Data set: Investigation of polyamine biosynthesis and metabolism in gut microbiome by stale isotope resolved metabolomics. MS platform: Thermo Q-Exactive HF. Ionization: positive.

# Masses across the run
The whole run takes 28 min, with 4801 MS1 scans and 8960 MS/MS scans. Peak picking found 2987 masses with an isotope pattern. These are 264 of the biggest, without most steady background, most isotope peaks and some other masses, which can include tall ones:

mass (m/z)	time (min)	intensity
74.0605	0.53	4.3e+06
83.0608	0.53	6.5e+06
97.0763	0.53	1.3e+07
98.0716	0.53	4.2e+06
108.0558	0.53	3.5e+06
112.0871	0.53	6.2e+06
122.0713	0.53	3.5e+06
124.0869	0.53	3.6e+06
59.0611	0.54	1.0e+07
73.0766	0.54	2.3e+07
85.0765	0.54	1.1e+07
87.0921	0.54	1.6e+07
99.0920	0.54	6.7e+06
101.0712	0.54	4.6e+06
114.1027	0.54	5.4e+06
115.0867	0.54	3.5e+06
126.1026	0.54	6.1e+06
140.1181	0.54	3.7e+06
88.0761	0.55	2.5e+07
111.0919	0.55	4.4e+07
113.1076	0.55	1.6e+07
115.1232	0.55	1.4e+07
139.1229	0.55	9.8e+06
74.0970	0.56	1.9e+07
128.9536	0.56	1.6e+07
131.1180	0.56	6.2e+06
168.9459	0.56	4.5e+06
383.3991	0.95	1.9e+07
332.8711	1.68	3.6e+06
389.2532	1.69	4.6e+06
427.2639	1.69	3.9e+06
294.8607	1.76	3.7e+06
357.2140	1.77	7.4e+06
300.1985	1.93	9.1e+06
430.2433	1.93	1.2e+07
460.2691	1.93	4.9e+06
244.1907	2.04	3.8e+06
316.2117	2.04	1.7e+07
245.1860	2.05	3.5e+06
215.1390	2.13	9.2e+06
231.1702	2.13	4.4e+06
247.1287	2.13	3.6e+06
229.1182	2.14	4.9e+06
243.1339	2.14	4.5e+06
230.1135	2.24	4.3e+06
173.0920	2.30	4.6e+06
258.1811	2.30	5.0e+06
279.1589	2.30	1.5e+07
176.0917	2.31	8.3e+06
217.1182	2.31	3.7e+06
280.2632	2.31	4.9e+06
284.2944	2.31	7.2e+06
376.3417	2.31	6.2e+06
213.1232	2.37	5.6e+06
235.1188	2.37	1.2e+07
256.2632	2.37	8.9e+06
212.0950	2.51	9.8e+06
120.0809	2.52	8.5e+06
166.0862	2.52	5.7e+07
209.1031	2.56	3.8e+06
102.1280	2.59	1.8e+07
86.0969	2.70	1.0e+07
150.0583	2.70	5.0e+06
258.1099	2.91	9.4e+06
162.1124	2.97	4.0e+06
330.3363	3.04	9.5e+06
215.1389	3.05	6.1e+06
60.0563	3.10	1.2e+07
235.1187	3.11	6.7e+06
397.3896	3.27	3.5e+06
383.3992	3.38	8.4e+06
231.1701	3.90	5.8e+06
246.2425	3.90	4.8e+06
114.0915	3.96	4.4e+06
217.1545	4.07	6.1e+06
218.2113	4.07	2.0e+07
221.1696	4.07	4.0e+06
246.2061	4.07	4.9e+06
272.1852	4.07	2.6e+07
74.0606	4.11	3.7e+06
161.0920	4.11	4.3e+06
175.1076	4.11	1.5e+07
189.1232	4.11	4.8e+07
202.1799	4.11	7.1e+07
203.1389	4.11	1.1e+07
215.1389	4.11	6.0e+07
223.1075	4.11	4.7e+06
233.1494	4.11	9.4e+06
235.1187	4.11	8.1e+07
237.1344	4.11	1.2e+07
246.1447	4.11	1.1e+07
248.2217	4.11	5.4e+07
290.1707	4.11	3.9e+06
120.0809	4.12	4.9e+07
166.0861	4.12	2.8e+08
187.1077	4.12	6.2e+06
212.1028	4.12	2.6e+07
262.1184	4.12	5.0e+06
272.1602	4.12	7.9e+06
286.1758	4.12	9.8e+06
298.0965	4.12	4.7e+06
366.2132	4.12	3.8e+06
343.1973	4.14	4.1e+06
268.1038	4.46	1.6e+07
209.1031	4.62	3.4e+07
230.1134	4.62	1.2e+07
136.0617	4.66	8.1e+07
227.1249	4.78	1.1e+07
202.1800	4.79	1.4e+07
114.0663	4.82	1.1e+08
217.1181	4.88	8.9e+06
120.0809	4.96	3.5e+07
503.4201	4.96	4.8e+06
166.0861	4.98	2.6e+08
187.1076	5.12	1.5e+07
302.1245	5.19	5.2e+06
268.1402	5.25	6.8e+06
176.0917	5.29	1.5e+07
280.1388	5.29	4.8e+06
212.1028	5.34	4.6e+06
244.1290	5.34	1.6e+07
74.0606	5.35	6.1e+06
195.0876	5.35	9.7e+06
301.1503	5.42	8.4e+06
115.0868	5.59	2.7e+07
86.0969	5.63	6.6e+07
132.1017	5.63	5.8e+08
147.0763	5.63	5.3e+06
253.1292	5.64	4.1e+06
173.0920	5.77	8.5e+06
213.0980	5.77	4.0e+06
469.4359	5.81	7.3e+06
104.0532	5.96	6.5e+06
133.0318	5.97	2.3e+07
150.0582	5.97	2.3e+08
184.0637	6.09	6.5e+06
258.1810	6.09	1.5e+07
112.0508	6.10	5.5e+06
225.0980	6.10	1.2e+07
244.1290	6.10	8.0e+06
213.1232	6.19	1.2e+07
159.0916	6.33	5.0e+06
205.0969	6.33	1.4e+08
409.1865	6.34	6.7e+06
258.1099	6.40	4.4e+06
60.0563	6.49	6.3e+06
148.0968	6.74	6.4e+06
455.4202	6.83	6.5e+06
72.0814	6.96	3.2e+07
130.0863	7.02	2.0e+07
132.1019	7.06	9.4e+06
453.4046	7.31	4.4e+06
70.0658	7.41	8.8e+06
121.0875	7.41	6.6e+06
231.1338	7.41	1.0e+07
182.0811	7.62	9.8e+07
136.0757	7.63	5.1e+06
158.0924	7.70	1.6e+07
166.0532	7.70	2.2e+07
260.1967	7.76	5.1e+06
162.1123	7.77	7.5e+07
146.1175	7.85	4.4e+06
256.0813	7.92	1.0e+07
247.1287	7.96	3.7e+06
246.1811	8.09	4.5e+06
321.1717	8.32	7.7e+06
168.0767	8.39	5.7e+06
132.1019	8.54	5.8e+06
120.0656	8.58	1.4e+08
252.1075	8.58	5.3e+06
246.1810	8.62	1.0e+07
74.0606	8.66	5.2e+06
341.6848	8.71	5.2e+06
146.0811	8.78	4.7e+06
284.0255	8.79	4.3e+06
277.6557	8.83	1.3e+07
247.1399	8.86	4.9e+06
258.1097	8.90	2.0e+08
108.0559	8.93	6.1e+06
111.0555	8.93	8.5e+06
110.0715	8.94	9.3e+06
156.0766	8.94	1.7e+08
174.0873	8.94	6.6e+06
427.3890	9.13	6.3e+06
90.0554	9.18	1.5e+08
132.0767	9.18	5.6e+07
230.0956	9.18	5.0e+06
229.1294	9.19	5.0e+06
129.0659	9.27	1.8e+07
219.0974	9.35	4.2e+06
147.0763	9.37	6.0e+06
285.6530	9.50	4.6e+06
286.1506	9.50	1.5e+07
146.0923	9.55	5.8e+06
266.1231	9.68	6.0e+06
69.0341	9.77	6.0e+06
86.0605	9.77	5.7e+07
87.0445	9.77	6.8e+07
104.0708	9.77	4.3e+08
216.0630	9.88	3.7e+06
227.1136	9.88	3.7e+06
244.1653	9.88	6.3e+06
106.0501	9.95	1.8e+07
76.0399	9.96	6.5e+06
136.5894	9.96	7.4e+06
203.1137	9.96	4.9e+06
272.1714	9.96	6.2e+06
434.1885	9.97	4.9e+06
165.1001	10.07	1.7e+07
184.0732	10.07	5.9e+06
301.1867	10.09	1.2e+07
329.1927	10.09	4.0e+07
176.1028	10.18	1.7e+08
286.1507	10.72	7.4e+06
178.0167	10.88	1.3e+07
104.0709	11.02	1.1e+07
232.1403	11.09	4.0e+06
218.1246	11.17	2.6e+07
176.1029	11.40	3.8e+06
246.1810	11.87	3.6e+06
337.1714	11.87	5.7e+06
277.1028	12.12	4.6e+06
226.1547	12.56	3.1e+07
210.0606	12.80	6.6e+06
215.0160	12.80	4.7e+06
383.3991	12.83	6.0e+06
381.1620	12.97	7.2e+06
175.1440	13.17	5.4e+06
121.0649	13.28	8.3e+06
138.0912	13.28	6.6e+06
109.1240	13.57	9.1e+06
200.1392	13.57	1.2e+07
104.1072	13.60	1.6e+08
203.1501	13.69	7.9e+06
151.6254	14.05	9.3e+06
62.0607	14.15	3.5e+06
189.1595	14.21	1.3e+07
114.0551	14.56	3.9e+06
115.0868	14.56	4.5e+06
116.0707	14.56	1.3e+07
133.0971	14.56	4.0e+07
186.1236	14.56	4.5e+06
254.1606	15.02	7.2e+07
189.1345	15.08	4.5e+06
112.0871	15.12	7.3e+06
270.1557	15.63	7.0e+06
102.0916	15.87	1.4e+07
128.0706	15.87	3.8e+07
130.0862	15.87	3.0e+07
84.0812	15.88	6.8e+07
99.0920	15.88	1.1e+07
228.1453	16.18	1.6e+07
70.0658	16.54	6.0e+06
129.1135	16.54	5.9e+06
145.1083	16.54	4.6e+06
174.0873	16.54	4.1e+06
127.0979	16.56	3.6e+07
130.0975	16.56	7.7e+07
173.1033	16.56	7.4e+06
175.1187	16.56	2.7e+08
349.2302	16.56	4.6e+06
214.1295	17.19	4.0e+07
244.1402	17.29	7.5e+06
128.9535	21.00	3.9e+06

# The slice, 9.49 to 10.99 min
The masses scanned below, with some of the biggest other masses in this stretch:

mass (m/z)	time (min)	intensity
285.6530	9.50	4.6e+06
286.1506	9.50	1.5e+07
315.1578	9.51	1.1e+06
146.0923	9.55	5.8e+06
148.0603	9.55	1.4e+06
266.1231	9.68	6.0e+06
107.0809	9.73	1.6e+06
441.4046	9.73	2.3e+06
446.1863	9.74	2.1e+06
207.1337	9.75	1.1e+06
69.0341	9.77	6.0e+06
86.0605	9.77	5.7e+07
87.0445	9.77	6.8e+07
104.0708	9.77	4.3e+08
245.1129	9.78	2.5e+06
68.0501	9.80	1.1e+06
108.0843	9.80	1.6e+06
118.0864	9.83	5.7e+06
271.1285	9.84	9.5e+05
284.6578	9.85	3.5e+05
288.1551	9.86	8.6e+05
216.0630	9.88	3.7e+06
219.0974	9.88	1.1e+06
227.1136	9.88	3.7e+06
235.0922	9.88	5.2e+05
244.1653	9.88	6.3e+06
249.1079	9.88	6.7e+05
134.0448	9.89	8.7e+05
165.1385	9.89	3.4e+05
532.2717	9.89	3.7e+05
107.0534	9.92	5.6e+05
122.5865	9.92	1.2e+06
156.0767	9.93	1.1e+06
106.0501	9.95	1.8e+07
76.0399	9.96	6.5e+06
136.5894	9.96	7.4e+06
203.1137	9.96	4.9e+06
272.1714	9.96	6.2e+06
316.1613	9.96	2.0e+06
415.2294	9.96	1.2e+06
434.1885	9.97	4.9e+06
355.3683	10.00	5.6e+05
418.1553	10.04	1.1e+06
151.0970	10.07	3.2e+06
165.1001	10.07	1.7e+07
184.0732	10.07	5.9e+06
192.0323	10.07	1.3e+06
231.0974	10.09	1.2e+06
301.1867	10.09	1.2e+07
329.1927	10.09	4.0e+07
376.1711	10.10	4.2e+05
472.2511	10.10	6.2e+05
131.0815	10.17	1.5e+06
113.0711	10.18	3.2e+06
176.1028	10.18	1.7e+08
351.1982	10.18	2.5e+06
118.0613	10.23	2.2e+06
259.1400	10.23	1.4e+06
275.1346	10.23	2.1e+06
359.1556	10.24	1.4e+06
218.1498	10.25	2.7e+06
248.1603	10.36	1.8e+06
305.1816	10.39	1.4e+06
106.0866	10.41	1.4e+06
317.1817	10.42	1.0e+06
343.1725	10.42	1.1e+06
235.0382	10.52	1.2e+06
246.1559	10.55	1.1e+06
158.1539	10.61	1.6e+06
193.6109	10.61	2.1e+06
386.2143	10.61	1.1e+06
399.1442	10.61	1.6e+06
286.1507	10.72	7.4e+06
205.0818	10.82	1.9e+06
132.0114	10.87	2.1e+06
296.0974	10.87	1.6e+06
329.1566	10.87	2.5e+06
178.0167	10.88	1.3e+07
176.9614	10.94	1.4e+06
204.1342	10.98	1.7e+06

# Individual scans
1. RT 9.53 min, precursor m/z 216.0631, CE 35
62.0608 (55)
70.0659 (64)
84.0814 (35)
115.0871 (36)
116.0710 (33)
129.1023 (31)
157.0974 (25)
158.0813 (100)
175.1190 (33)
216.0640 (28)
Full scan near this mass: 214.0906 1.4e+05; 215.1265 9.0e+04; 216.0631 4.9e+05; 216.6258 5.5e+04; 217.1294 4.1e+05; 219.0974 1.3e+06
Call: Composition C5H15NO6P+; not identified further. A better scan would help confirm this. Some main peaks are unassigned, so the spectrum may be mixed.

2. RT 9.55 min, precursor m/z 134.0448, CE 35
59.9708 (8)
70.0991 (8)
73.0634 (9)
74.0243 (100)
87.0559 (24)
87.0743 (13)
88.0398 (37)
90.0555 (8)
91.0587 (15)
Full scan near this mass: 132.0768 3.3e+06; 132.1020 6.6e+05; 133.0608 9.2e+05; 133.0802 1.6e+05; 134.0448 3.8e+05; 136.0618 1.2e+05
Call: C4H8NO4+; most likely C4H7NO4 as [M+H]+. No structure assigned. A better scan would help confirm this. Estimated probability 0.93.
Peak formulas, by exact mass: m/z 90.0555 C3H8NO2+; m/z 88.0398 C3H6NO2+; m/z 74.0243 C2H4NO2+
Possible structures for C4H7NO4 [M+H]+ (probability): Aspartic acid, NC(CC(=O)O)C(=O)O (39%); none of these (61%)

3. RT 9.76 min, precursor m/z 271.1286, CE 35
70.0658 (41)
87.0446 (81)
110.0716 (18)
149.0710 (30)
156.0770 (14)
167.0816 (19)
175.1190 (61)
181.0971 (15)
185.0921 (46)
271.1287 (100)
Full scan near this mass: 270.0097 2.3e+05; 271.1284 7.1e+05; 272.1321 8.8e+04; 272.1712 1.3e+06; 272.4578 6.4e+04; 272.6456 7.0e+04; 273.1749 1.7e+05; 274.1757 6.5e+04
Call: Composition C12H19N2O5+; not identified further. This ion alone may not settle the call. Estimated probability 0.93.
Peak formulas, by exact mass: m/z 271.1287 C12H19N2O5+ precursor; m/z 185.0921 C8H13N2O3+; m/z 181.0971 C9H13N2O2+; m/z 167.0816 C8H11N2O2+; m/z 149.0710 C8H9N2O+; m/z 87.0446 C4H7O2+; m/z 70.0658 C4H8N+

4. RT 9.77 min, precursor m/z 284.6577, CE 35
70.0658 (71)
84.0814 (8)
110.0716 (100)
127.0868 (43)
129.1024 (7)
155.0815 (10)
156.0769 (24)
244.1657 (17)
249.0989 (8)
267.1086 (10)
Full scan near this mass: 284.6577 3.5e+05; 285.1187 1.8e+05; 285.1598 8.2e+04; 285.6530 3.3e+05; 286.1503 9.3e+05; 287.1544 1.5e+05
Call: By mass alone: 84.0814 C5H10N+, 70.0658 C4H8N+. Possible markers: 70.0658 (proline immonium).

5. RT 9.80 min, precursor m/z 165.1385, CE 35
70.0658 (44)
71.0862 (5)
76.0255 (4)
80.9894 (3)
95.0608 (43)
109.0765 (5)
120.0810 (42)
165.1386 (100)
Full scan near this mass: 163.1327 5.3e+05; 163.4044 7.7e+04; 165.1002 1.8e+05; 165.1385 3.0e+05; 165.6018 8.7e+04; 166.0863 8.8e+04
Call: Composition C10H17N2+; not identified further. Estimated probability 0.93.
Peak formulas, by exact mass: m/z 165.1386 C10H17N2+ precursor; m/z 120.0810 C8H10N+; m/z 109.0765 C6H9N2+; m/z 95.0608 C5H7N2+; m/z 71.0862 C5H11+; m/z 70.0658 C4H8N+
Possible structures for C10H16N2 [M+H]+ (probability): N-(2,2-dimethylpropyl)-1-(1H-pyrrol-2-yl)methanimine, CC(C)(C)CN=Cc1ccc[nH]1 (12%); N-(2-methylbutan-2-yl)-1-(1H-pyrrol-2-yl)methanimine, CCC(C)(C)N=Cc1ccc[nH]1 (5%); 4,4-dimethyl-1,5,6,7-tetrahydroindol-2-amine, CC1(C)CCCc2[nH]c(N)cc21 (4%); none of these (79%)

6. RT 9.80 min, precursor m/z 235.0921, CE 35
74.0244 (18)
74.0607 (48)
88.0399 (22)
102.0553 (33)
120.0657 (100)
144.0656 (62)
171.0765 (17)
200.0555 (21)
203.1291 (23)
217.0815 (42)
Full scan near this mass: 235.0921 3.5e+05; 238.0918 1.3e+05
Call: Tentatively beta-aspartyl-threonine, CC(O)C(NC(=O)CC(N)C(=O)O)C(=O)O or a related isomer (C8H14N2O6, [M+H]+). Estimated probability 0.50.
Peak formulas, by exact mass: m/z 217.0815 C8H13N2O5+; m/z 200.0555 C8H10NO5+; m/z 171.0765 C7H11N2O3+; m/z 144.0656 C6H10NO3+; m/z 120.0657 C4H10NO3+; m/z 102.0553 C4H8NO2+; m/z 88.0399 C3H6NO2+; m/z 74.0607 C3H8NO+; m/z 74.0244 C2H4NO2+
Possible structures for C8H14N2O6 [M+H]+ (probability): beta-aspartyl-threonine, CC(O)C(NC(=O)CC(N)C(=O)O)C(=O)O (38%); aspartylthreonine, CC(O)C(NC(=O)C(N)CC(=O)O)C(=O)O (9%); none of these (53%)

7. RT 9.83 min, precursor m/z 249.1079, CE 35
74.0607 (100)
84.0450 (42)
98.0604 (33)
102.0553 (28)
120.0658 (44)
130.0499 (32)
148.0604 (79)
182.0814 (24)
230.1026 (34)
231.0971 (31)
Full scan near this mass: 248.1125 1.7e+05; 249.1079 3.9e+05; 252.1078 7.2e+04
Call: C9H17N2O6+; most likely C9H16N2O6 as [M+H]+. No structure assigned. Estimated probability 0.99.
Peak formulas, by exact mass: m/z 231.0971 C9H15N2O5+; m/z 148.0604 C5H10NO4+; m/z 130.0499 C5H8NO3+; m/z 120.0658 C4H10NO3+; m/z 102.0553 C4H8NO2+; m/z 98.0604 C5H8NO+; m/z 84.0450 C4H6NO+; m/z 74.0607 C3H8NO+

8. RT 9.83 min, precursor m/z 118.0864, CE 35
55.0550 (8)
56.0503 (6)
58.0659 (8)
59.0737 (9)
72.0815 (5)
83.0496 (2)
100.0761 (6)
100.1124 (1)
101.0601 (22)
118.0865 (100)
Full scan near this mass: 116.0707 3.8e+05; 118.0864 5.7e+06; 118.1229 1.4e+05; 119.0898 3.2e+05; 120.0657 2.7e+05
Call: Formula C5H11NO2, ion [M+H]+. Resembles 5-aminopentanoate (NCCCCC(=O)O) but not peak for peak; possibly an isomer. Ambiguous: 3-Amino-2,2-dimethylpropanoic acid (CC(C)(CN)C(=O)O) fits too.
Peak formulas, by exact mass: m/z 118.0865 C5H12NO2+ precursor; m/z 101.0601 C5H9O2+; m/z 100.0761 C5H10NO+; m/z 83.0496 C5H7O+; m/z 58.0659 C3H8N+; m/z 56.0503 C3H6N+; m/z 55.0550 C4H7+

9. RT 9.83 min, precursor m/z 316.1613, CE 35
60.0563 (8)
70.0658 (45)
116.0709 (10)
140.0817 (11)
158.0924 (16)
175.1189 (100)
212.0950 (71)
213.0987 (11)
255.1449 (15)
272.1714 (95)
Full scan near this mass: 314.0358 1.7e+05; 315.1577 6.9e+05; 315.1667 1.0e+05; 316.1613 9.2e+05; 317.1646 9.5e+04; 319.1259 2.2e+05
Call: C12H22N5O5+; most likely C12H21N5O5 as [M+H]+. No structure assigned. Estimated probability 0.98.
Peak formulas, by exact mass: m/z 272.1714 C11H22N5O3+; m/z 255.1449 C11H19N4O3+; m/z 175.1189 C6H15N4O2+; m/z 158.0924 C6H12N3O2+; m/z 140.0817 C6H10N3O+; m/z 116.0709 C5H10NO2+; m/z 70.0658 C4H8N+
Possible structures for C12H21N5O5 [M+H]+ (probability): NC(N)=NCCCC(NC(=O)C1CCCN1C(=O)O)C(=O)O (in silico) (15%); none of these (85%)

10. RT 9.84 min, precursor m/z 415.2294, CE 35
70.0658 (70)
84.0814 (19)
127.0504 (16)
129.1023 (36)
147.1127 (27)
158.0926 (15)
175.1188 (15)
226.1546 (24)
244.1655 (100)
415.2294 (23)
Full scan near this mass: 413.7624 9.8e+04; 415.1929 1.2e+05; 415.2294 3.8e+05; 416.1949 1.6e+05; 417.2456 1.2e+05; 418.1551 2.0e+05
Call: C17H31N6O6+; most likely C17H30N6O6 as [M+H]+. No structure assigned. Estimated probability 0.98.
Peak formulas, by exact mass: m/z 415.2294 C17H31N6O6+ precursor; m/z 244.1655 C11H22N3O3+; m/z 175.1188 C6H15N4O2+; m/z 158.0926 C6H12N3O2+; m/z 147.1127 C6H15N2O2+; m/z 129.1023 C6H13N2O+; m/z 127.0504 C5H7N2O2+; m/z 84.0814 C5H10N+; m/z 70.0658 C4H8N+
Possible structures for C17H30N6O6 [M+H]+ (probability): NCCCCC(NC(=O)C1CCCN1C(=O)C(CC(N)=O)NC(=O)CN)C(=O)O (in silico) (11%); none of these (89%)

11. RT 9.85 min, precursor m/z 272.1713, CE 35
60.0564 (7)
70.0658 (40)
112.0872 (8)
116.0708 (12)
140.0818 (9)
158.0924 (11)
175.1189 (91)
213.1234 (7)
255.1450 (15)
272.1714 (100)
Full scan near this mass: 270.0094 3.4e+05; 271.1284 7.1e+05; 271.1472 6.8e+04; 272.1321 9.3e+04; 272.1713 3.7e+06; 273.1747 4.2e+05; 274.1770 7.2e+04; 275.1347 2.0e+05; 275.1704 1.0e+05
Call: Level 3: C11H21N5O3 | [M+H]+ | Prolylarginine or isomer | N=C(N)NCCCC(NC(=O)C1CCCN1)C(=O)O.
Peak formulas, by exact mass: m/z 272.1714 C11H22N5O3+ precursor; m/z 255.1450 C11H19N4O3+; m/z 213.1234 C10H17N2O3+; m/z 175.1189 C6H15N4O2+; m/z 158.0924 C6H12N3O2+; m/z 140.0818 C6H10N3O+; m/z 116.0708 C5H10NO2+; m/z 112.0872 C5H10N3+; m/z 70.0658 C4H8N+

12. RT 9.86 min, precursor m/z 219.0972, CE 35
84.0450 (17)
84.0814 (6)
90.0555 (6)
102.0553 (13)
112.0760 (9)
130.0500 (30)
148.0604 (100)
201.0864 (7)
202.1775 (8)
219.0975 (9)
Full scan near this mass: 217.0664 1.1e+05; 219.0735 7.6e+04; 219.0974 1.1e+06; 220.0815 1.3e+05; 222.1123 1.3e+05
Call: Composition C8H15N2O5+; not identified further. Estimated probability 1.00. Class: Carboxylic acids and derivatives.
Peak formulas, by exact mass: m/z 219.0975 C8H15N2O5+ precursor; m/z 148.0604 C5H10NO4+; m/z 130.0500 C5H8NO3+; m/z 112.0760 C6H10NO+; m/z 102.0553 C4H8NO2+; m/z 90.0555 C3H8NO2+; m/z 84.0814 C5H10N+; m/z 84.0450 C4H6NO+

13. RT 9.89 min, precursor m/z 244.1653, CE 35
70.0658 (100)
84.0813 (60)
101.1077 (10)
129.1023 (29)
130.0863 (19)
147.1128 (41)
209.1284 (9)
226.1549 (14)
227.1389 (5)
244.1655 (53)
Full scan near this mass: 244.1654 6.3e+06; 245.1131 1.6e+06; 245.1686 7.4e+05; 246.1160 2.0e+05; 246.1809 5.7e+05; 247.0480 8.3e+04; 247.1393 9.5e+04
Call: Composition C11H22N3O3+; not identified further. Estimated probability 1.00.
Peak formulas, by exact mass: m/z 244.1655 C11H22N3O3+ precursor; m/z 227.1389 C11H19N2O3+; m/z 226.1549 C11H20N3O2+; m/z 209.1284 C11H17N2O2+; m/z 147.1128 C6H15N2O2+; m/z 130.0863 C6H12NO2+; m/z 129.1023 C6H13N2O+; m/z 101.1077 C5H13N2+; m/z 84.0813 C5H10N+; m/z 70.0658 C4H8N+

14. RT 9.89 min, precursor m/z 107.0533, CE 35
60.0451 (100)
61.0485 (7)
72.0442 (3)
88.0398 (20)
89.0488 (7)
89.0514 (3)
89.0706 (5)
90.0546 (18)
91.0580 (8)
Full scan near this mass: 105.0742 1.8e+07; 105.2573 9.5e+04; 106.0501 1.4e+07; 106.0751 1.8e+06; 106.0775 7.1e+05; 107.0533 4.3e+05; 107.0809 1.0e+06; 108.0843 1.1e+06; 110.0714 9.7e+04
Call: No annotation. The spectrum may be mixed.

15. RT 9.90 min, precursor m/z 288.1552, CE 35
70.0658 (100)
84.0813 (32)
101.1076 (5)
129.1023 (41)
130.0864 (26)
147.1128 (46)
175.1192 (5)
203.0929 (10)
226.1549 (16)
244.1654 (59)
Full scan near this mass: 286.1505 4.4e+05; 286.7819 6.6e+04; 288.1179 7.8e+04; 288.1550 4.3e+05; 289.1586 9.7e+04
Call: [M+H]+ of C12H21N3O5; probably NCCCCC(NC(=O)C1CCCN1C(=O)O)C(=O)O or a near isomer. Estimated probability 0.74. Class: Carboxylic acids and derivatives.
Peak formulas, by exact mass: m/z 244.1654 C11H22N3O3+; m/z 226.1549 C11H20N3O2+; m/z 147.1128 C6H15N2O2+; m/z 130.0864 C6H12NO2+; m/z 129.1023 C6H13N2O+; m/z 101.1076 C5H13N2+; m/z 84.0813 C5H10N+; m/z 70.0658 C4H8N+

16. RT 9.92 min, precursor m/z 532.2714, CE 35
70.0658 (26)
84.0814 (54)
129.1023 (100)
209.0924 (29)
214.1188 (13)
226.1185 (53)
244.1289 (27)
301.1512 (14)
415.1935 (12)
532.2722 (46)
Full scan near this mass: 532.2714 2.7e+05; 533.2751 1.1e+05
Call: C21H38N7O9+; most likely C21H37N7O9 as [M+H]+. No structure assigned. Estimated probability 0.97.
Peak formulas, by exact mass: m/z 532.2722 C21H38N7O9+ precursor; m/z 415.1935 C16H27N6O7+; m/z 301.1512 C12H21N4O5+; m/z 244.1289 C10H18N3O4+; m/z 226.1185 C10H16N3O3+; m/z 214.1188 C9H16N3O3+; m/z 209.0924 C10H13N2O3+; m/z 129.1023 C6H13N2O+; m/z 84.0814 C5H10N+; m/z 70.0658 C4H8N+
Possible structures for C21H37N7O9 [M+H]+ (probability): CC(C)C(NC(=O)C(CC(N)=O)NC(=O)CNC(=O)C(CCCCN)NC(=O)C(N)CC(=O)O)C(=O)O (in silico) (14%); none of these (86%)

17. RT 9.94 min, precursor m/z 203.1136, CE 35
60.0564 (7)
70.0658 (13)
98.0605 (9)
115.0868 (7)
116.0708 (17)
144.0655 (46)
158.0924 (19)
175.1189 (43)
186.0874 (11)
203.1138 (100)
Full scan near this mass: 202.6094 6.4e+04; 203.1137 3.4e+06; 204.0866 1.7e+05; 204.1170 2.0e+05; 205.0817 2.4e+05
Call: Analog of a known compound (CCC(=O)NC(CCCN=C(N)N)C(=O)O); mass difference -28.0313, -C2H4. (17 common, 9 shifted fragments) Ion C7H15N4O3+, neutral C7H14N4O3.
Peak formulas, by exact mass: m/z 203.1138 C7H15N4O3+ precursor; m/z 186.0874 C7H12N3O3+; m/z 175.1189 C6H15N4O2+; m/z 158.0924 C6H12N3O2+; m/z 144.0655 C6H10NO3+; m/z 116.0708 C5H10NO2+; m/z 115.0868 C5H11N2O+; m/z 98.0605 C5H8NO+; m/z 70.0658 C4H8N+

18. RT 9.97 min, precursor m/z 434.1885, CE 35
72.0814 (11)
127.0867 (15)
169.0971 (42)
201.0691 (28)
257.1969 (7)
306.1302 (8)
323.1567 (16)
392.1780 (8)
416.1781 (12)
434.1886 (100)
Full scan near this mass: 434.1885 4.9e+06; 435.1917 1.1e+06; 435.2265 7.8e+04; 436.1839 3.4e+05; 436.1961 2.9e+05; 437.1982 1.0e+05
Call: C17H32N5O4S2+; most likely C17H31N5O4S2 as [M+H]+. No structure assigned. Estimated probability 0.87. Class: Carboxylic acids and derivatives.
Peak formulas, by exact mass: m/z 434.1886 C17H32N5O4S2+ precursor; m/z 416.1781 C17H30N5O3S2+; m/z 323.1567 C12H27N4O2S2+; m/z 306.1302 C12H24N3O2S2+; m/z 257.1969 C12H25N4O2+; m/z 201.0691 C8H13N2O2S+; m/z 169.0971 C8H13N2O2+; m/z 127.0867 C6H11N2O+; m/z 72.0814 C4H10N+

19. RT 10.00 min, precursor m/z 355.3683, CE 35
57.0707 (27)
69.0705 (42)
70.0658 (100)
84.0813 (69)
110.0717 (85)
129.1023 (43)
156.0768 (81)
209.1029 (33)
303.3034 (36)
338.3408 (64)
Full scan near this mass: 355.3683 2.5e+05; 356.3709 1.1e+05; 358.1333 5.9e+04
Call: Ion formula probably C22H47N2O+. A better scan would help confirm this.

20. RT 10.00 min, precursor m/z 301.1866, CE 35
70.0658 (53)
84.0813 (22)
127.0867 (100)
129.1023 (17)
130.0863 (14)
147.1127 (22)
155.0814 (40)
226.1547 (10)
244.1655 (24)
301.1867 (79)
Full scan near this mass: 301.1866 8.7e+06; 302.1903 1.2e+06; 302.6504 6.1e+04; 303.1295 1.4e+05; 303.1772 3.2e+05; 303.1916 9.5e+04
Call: Tentatively glycylprolyllysine, NCCCCC(NC(=O)C1CCCN1C(=O)CN)C(=O)O or a related isomer (C13H24N4O4, [M+H]+). Estimated probability 0.54. Class: Polypeptides.
Peak formulas, by exact mass: m/z 301.1867 C13H25N4O4+ precursor; m/z 244.1655 C11H22N3O3+; m/z 226.1547 C11H20N3O2+; m/z 155.0814 C7H11N2O2+; m/z 147.1127 C6H15N2O2+; m/z 130.0863 C6H12NO2+; m/z 129.1023 C6H13N2O+; m/z 127.0867 C6H11N2O+; m/z 84.0813 C5H10N+; m/z 70.0658 C4H8N+

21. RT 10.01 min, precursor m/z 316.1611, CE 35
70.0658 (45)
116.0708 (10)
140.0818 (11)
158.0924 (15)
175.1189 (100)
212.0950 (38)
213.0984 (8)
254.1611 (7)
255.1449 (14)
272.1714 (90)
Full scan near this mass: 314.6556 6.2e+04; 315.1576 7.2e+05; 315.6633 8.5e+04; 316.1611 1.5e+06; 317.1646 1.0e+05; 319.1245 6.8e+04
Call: C12H22N5O5+; most likely C12H21N5O5 as [M+H]+. No structure assigned. Estimated probability 0.98.
Peak formulas, by exact mass: m/z 272.1714 C11H22N5O3+; m/z 255.1449 C11H19N4O3+; m/z 254.1611 C11H20N5O2+; m/z 175.1189 C6H15N4O2+; m/z 158.0924 C6H12N3O2+; m/z 140.0818 C6H10N3O+; m/z 116.0708 C5H10NO2+; m/z 70.0658 C4H8N+
Possible structures for C12H21N5O5 [M+H]+ (probability): NC(N)=NCCCC(NC(=O)C1CCCN1C(=O)O)C(=O)O (in silico) (15%); none of these (85%)

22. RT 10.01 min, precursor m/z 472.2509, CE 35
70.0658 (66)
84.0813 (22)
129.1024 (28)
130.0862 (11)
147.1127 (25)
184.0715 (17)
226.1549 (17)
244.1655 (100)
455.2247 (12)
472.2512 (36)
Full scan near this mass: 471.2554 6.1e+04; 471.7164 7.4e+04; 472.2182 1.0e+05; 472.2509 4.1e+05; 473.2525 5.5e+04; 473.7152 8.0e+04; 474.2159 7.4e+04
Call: C19H34N7O7+; most likely C19H33N7O7 as [M+H]+. No structure assigned. Estimated probability 1.00.
Peak formulas, by exact mass: m/z 472.2512 C19H34N7O7+ precursor; m/z 455.2247 C19H31N6O7+; m/z 244.1655 C11H22N3O3+; m/z 226.1549 C11H20N3O2+; m/z 184.0715 C7H10N3O3+; m/z 147.1127 C6H15N2O2+; m/z 130.0862 C6H12NO2+; m/z 129.1024 C6H13N2O+; m/z 84.0813 C5H10N+; m/z 70.0658 C4H8N+
Possible structures for C19H33N7O7 [M+H]+ (probability): NCCCCC(NC(=O)C1CCCN1C(=O)C(CC(N)=O)NC(=O)C(N)CC(N)=O)C(=O)O (in silico) (19%); none of these (81%)

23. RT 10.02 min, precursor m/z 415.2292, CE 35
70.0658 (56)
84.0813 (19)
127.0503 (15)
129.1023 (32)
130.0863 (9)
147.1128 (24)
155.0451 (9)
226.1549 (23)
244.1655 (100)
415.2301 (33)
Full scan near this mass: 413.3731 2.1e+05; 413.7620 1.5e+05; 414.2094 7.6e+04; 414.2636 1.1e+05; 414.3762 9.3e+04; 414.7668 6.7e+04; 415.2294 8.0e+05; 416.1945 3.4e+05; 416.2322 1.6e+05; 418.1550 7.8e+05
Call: C17H31N6O6+; most likely C17H30N6O6 as [M+H]+. No structure assigned. Estimated probability 0.99. Class: Polypeptides.
Peak formulas, by exact mass: m/z 415.2301 C17H31N6O6+ precursor; m/z 244.1655 C11H22N3O3+; m/z 226.1549 C11H20N3O2+; m/z 155.0451 C6H7N2O3+; m/z 147.1128 C6H15N2O2+; m/z 130.0863 C6H12NO2+; m/z 129.1023 C6H13N2O+; m/z 127.0503 C5H7N2O2+; m/z 84.0813 C5H10N+; m/z 70.0658 C4H8N+
Possible structures for C17H30N6O6 [M+H]+ (probability): NCCCCC(NC(=O)C1CCCN1C(=O)C(CC(N)=O)NC(=O)CN)C(=O)O (in silico) (11%); none of these (89%)

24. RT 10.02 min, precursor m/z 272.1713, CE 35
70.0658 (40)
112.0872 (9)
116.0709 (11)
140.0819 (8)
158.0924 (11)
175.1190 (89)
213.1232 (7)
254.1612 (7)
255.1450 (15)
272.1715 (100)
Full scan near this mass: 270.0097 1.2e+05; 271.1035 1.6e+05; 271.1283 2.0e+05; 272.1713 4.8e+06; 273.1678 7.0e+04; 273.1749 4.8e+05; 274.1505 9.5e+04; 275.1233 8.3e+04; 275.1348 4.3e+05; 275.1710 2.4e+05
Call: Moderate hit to Prolylarginine, C(=O)(NC(CCCNC(=N)N)C(=O)O)C1CCCN1; C11H21N5O3 as [M+H]+. The formula is firmer than the structure.
Peak formulas, by exact mass: m/z 272.1715 C11H22N5O3+ precursor; m/z 255.1450 C11H19N4O3+; m/z 254.1612 C11H20N5O2+; m/z 213.1232 C10H17N2O3+; m/z 175.1190 C6H15N4O2+; m/z 158.0924 C6H12N3O2+; m/z 140.0819 C6H10N3O+; m/z 116.0709 C5H10NO2+; m/z 112.0872 C5H10N3+; m/z 70.0658 C4H8N+

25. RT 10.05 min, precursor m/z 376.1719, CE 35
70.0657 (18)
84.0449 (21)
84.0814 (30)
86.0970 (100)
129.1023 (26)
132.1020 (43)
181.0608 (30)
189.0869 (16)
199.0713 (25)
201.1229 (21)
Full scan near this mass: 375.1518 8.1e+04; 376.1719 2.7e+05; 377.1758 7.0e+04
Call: Tentatively Leu-Glu-Asp, CC(C)CC(N)C(=O)NC(CCC(=O)O)C(=O)NC(CC(=O)O)C(=O)O or a related isomer (C15H25N3O8, [M+H]+). Estimated probability 0.51.
Peak formulas, by exact mass: m/z 201.1229 C9H17N2O3+; m/z 199.0713 C8H11N2O4+; m/z 189.0869 C7H13N2O4+; m/z 181.0608 C8H9N2O3+; m/z 132.1020 C6H14NO2+; m/z 129.1023 C6H13N2O+; m/z 86.0970 C5H12N+; m/z 84.0814 C5H10N+; m/z 84.0449 C4H6NO+; m/z 70.0657 C4H8N+

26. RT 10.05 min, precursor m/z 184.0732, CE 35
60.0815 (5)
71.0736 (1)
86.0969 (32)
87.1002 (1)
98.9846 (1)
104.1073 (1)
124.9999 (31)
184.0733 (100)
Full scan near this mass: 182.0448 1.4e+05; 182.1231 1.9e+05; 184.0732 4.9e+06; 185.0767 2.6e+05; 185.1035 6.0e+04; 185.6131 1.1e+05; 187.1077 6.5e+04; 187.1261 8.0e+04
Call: Composition C5H15NO4P+; not identified further. Estimated probability 1.00.
Peak formulas, by exact mass: m/z 184.0733 C5H15NO4P+ precursor; m/z 124.9999 C2H6O4P+; m/z 104.1073 C5H14NO+; m/z 86.0969 C5H12N+; m/z 60.0815 C3H10N+

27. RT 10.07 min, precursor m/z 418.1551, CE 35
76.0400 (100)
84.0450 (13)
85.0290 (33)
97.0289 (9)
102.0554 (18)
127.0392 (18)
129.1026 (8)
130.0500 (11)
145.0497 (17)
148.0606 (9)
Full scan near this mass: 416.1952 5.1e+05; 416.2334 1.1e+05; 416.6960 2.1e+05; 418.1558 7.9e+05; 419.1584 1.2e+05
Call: Ion formula probably C14H28NO13+. Estimated probability 0.51.
Peak formulas, by exact mass: m/z 145.0497 C6H9O4+; m/z 127.0392 C6H7O3+; m/z 97.0289 C5H5O2+; m/z 85.0290 C4H5O2+

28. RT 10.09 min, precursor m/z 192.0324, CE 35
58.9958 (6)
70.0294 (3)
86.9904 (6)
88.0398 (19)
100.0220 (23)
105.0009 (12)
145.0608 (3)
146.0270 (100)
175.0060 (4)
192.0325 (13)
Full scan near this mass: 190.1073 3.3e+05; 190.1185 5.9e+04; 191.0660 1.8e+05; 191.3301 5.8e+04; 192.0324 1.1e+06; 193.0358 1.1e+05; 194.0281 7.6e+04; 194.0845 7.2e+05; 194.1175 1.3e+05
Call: [M+H]+ of C6H9NO4S; best candidate, uncertain: 2-methyl-1,3-thiazolidine-2,4-dicarboxylic acid, CC1(C(=O)O)NC(C(=O)O)CS1. Estimated probability 0.50.
Peak formulas, by exact mass: m/z 192.0325 C6H10NO4S+ precursor; m/z 146.0270 C5H8NO2S+; m/z 105.0009 C3H5O2S+; m/z 100.0220 C4H6NS+; m/z 88.0398 C3H6NO2+; m/z 86.9904 C3H3OS+; m/z 58.9958 C2H3S+
Possible structures for C6H9NO4S [M+H]+ (probability): 2-methyl-1,3-thiazolidine-2,4-dicarboxylic acid, CC1(C(=O)O)NC(C(=O)O)CS1 (50%); 2-(carboxymethyl)-1,3-thiazolidine-4-carboxylic acid, O=C(O)CC1NC(C(=O)O)CS1 (8%); 2-methyl-1,3-thiazolidine-2,5-dicarboxylic acid, CC1(C(=O)O)NCC(C(=O)O)S1 (5%); thiomorpholine-3,5-dicarboxylic acid, O=C(O)C1CSCC(C(=O)O)N1 (4%); none of these (33%)

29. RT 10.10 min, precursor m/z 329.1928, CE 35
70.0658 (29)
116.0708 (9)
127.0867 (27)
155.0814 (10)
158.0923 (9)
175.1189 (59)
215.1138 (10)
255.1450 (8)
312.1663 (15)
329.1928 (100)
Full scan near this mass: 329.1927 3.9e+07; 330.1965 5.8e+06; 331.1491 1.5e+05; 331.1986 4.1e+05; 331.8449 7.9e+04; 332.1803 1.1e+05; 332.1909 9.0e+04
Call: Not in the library, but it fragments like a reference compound (CCC(C)C(N)C(=O)N1CCCC1C(=O)NC(CCCN=C(N)N)C(=O)O) offset by -56.0626 = -C4H8. (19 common, 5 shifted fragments) So [M+H]+ of C13H24N6O4. The link is tentative.
Peak formulas, by exact mass: m/z 329.1928 C13H25N6O4+ precursor; m/z 312.1663 C13H22N5O4+; m/z 255.1450 C11H19N4O3+; m/z 175.1189 C6H15N4O2+; m/z 158.0923 C6H12N3O2+; m/z 155.0814 C7H11N2O2+; m/z 127.0867 C6H11N2O+; m/z 116.0708 C5H10NO2+; m/z 70.0658 C4H8N+

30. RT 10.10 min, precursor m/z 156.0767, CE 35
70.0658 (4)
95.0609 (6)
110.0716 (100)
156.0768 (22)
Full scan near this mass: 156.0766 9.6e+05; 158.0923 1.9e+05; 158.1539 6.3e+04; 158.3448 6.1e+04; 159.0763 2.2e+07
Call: [M+H]+ of C6H9N3O2: histidine, NC(Cc1c[nH]cn1)C(=O)O. Estimated probability 0.90. Class: Carboxylic acids and derivatives.
Peak formulas, by exact mass: m/z 156.0768 C6H10N3O2+ precursor; m/z 110.0716 C5H8N3+ histidine immonium; m/z 95.0609 C5H7N2+; m/z 70.0658 C4H8N+
Possible structures for C6H9N3O2 [M+H]+ (probability): histidine, NC(Cc1c[nH]cn1)C(=O)O (90%); none of these (10%)

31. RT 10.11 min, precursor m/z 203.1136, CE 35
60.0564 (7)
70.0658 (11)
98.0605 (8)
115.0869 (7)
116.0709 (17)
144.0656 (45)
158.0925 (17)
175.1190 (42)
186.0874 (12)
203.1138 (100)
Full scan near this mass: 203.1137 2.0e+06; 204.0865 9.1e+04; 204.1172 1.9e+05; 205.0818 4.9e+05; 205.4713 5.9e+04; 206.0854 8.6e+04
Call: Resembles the [M+H]+ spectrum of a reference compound (CCC(=O)NC(CCCN=C(N)N)C(=O)O, m/z 231.1452); the precursor differs by -C2H4. (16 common, 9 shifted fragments) So [M+H]+ of C7H14N4O3. The link is tentative.
Peak formulas, by exact mass: m/z 203.1138 C7H15N4O3+ precursor; m/z 186.0874 C7H12N3O3+; m/z 175.1190 C6H15N4O2+; m/z 158.0925 C6H12N3O2+; m/z 144.0656 C6H10NO3+; m/z 116.0709 C5H10NO2+; m/z 115.0869 C5H11N2O+; m/z 98.0605 C5H8NO+; m/z 70.0658 C4H8N+

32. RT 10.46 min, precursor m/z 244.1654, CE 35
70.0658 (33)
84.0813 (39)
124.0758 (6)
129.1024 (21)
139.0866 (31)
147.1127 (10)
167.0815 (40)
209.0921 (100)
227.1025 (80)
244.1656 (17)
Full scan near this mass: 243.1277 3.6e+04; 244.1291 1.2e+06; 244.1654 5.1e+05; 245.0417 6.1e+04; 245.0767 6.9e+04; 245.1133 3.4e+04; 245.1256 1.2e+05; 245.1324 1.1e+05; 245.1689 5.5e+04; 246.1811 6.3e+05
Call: Composition C11H22N3O3+; not identified further. A better scan would help confirm this. The spectrum may be mixed.

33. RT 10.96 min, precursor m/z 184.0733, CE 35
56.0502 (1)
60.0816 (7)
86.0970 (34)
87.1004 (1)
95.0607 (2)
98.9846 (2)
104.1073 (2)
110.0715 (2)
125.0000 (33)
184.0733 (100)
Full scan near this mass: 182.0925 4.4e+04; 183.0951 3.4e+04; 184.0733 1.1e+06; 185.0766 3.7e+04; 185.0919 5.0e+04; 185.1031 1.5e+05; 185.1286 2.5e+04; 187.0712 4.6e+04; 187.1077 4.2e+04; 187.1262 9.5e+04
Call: Composition C5H15NO4P+; not identified further. Estimated probability 1.00.
Peak formulas, by exact mass: m/z 184.0733 C5H15NO4P+ precursor; m/z 125.0000 C2H6O4P+; m/z 104.1073 C5H14NO+; m/z 98.9846 H4O4P+; m/z 86.0970 C5H12N+; m/z 60.0816 C3H10N+; m/z 56.0502 C3H6N+

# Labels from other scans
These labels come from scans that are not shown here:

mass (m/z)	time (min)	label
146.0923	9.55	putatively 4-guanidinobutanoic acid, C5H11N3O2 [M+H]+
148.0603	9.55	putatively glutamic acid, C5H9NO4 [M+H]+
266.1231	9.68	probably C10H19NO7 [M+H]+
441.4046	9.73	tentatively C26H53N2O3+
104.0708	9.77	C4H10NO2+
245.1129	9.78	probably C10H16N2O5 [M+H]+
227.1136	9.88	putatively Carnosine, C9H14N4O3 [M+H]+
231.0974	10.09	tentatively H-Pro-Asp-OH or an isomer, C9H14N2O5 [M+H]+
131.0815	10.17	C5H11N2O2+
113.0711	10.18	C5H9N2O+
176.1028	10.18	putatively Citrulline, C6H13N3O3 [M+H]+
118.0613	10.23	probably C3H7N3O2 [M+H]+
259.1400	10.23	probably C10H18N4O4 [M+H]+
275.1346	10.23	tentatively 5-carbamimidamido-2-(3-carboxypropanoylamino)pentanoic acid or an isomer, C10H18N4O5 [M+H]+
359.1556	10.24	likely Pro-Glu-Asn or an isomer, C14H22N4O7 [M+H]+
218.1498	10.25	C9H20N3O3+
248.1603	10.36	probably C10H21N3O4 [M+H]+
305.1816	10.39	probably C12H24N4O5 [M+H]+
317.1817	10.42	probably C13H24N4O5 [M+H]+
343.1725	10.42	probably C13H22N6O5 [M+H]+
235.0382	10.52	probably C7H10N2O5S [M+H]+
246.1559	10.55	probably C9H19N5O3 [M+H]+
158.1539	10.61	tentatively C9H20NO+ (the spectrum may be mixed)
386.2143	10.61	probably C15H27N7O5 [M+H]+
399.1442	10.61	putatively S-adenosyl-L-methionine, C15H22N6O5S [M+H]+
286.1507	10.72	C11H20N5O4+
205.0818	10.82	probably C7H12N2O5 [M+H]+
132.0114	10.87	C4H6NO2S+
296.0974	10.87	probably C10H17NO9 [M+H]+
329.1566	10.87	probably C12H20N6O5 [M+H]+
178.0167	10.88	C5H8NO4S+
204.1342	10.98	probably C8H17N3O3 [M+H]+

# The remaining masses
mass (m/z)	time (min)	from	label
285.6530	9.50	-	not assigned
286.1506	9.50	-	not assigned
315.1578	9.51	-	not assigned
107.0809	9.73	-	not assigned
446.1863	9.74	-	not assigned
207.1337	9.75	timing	probably [2M+H]+ of the molecule that gives 104.0708 (C4H9NO2)
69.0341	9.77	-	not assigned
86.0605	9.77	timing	probably [M+H-H2O]+ of the molecule that gives 104.0708 (C4H9NO2)
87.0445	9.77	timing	probably [M+H-NH3]+ of the molecule that gives 104.0708 (C4H9NO2)
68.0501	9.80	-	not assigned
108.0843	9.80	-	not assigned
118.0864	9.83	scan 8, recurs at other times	tentatively 5-aminopentanoate or an isomer, C5H11NO2 [M+H]+ (perhaps background, or a peak's tail)
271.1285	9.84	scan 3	probably C12H19N2O5+
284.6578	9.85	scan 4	not assigned
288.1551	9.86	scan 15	likely NCCCCC(NC(=O)C1CCCN1C(=O)O)C(=O)O or an isomer, C12H21N3O5 [M+H]+
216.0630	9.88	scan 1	probably C5H15NO6P+ (the spectrum may be mixed)
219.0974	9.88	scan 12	C8H15N2O5+
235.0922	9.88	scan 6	tentatively beta-aspartyl-threonine or an isomer, C8H14N2O6 [M+H]+
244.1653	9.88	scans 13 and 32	C11H22N3O3+
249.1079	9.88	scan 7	probably C9H16N2O6 [M+H]+
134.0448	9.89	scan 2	probably C4H7NO4 [M+H]+
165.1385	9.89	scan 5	C10H17N2+
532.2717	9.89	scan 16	probably C21H37N7O9 [M+H]+
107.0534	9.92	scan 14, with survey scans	probably an isotope peak of 106.0501
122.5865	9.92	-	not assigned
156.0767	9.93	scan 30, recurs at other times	histidine, C6H9N3O2 [M+H]+ (perhaps background, or a peak's tail)
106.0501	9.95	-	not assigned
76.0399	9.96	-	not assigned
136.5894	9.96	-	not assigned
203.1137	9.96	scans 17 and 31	probably C7H14N4O3 [M+H]+
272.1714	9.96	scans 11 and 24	tentatively Prolylarginine or an isomer, C11H21N5O3 [M+H]+
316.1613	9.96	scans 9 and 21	probably C12H21N5O5 [M+H]+
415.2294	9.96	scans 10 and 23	probably C17H30N6O6 [M+H]+
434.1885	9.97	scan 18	probably C17H31N5O4S2 [M+H]+
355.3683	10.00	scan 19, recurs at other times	tentatively C22H47N2O+ (perhaps background, or a peak's tail)
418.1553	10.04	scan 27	tentatively C14H28NO13+
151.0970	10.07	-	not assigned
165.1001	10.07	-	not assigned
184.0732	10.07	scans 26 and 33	C5H15NO4P+
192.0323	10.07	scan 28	tentatively 2-methyl-1,3-thiazolidine-2,4-dicarboxylic acid, C6H9NO4S [M+H]+
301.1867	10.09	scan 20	tentatively glycylprolyllysine or an isomer, C13H24N4O4 [M+H]+
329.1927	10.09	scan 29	probably C13H24N6O4 [M+H]+
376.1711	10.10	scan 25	tentatively Leu-Glu-Asp or an isomer, C15H25N3O8 [M+H]+
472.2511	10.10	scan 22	probably C19H33N7O7 [M+H]+
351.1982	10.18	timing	probably [2M+H]+ of the molecule that gives 176.1028 (putatively Citrulline)
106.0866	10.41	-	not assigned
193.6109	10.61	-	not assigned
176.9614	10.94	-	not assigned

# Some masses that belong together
- At 9.77 min, 4 masses probably come from one molecule, C4H9NO2: 104.0708 [M+H]+, 86.0605 [M+H-H2O]+, 207.1337 [2M+H]+ and 87.0445 [M+H-NH3]+.
- At 10.18 min, 2 masses probably come from one molecule, putatively Citrulline (C6H13N3O3): 176.1028 [M+H]+ and 351.1982 [2M+H]+.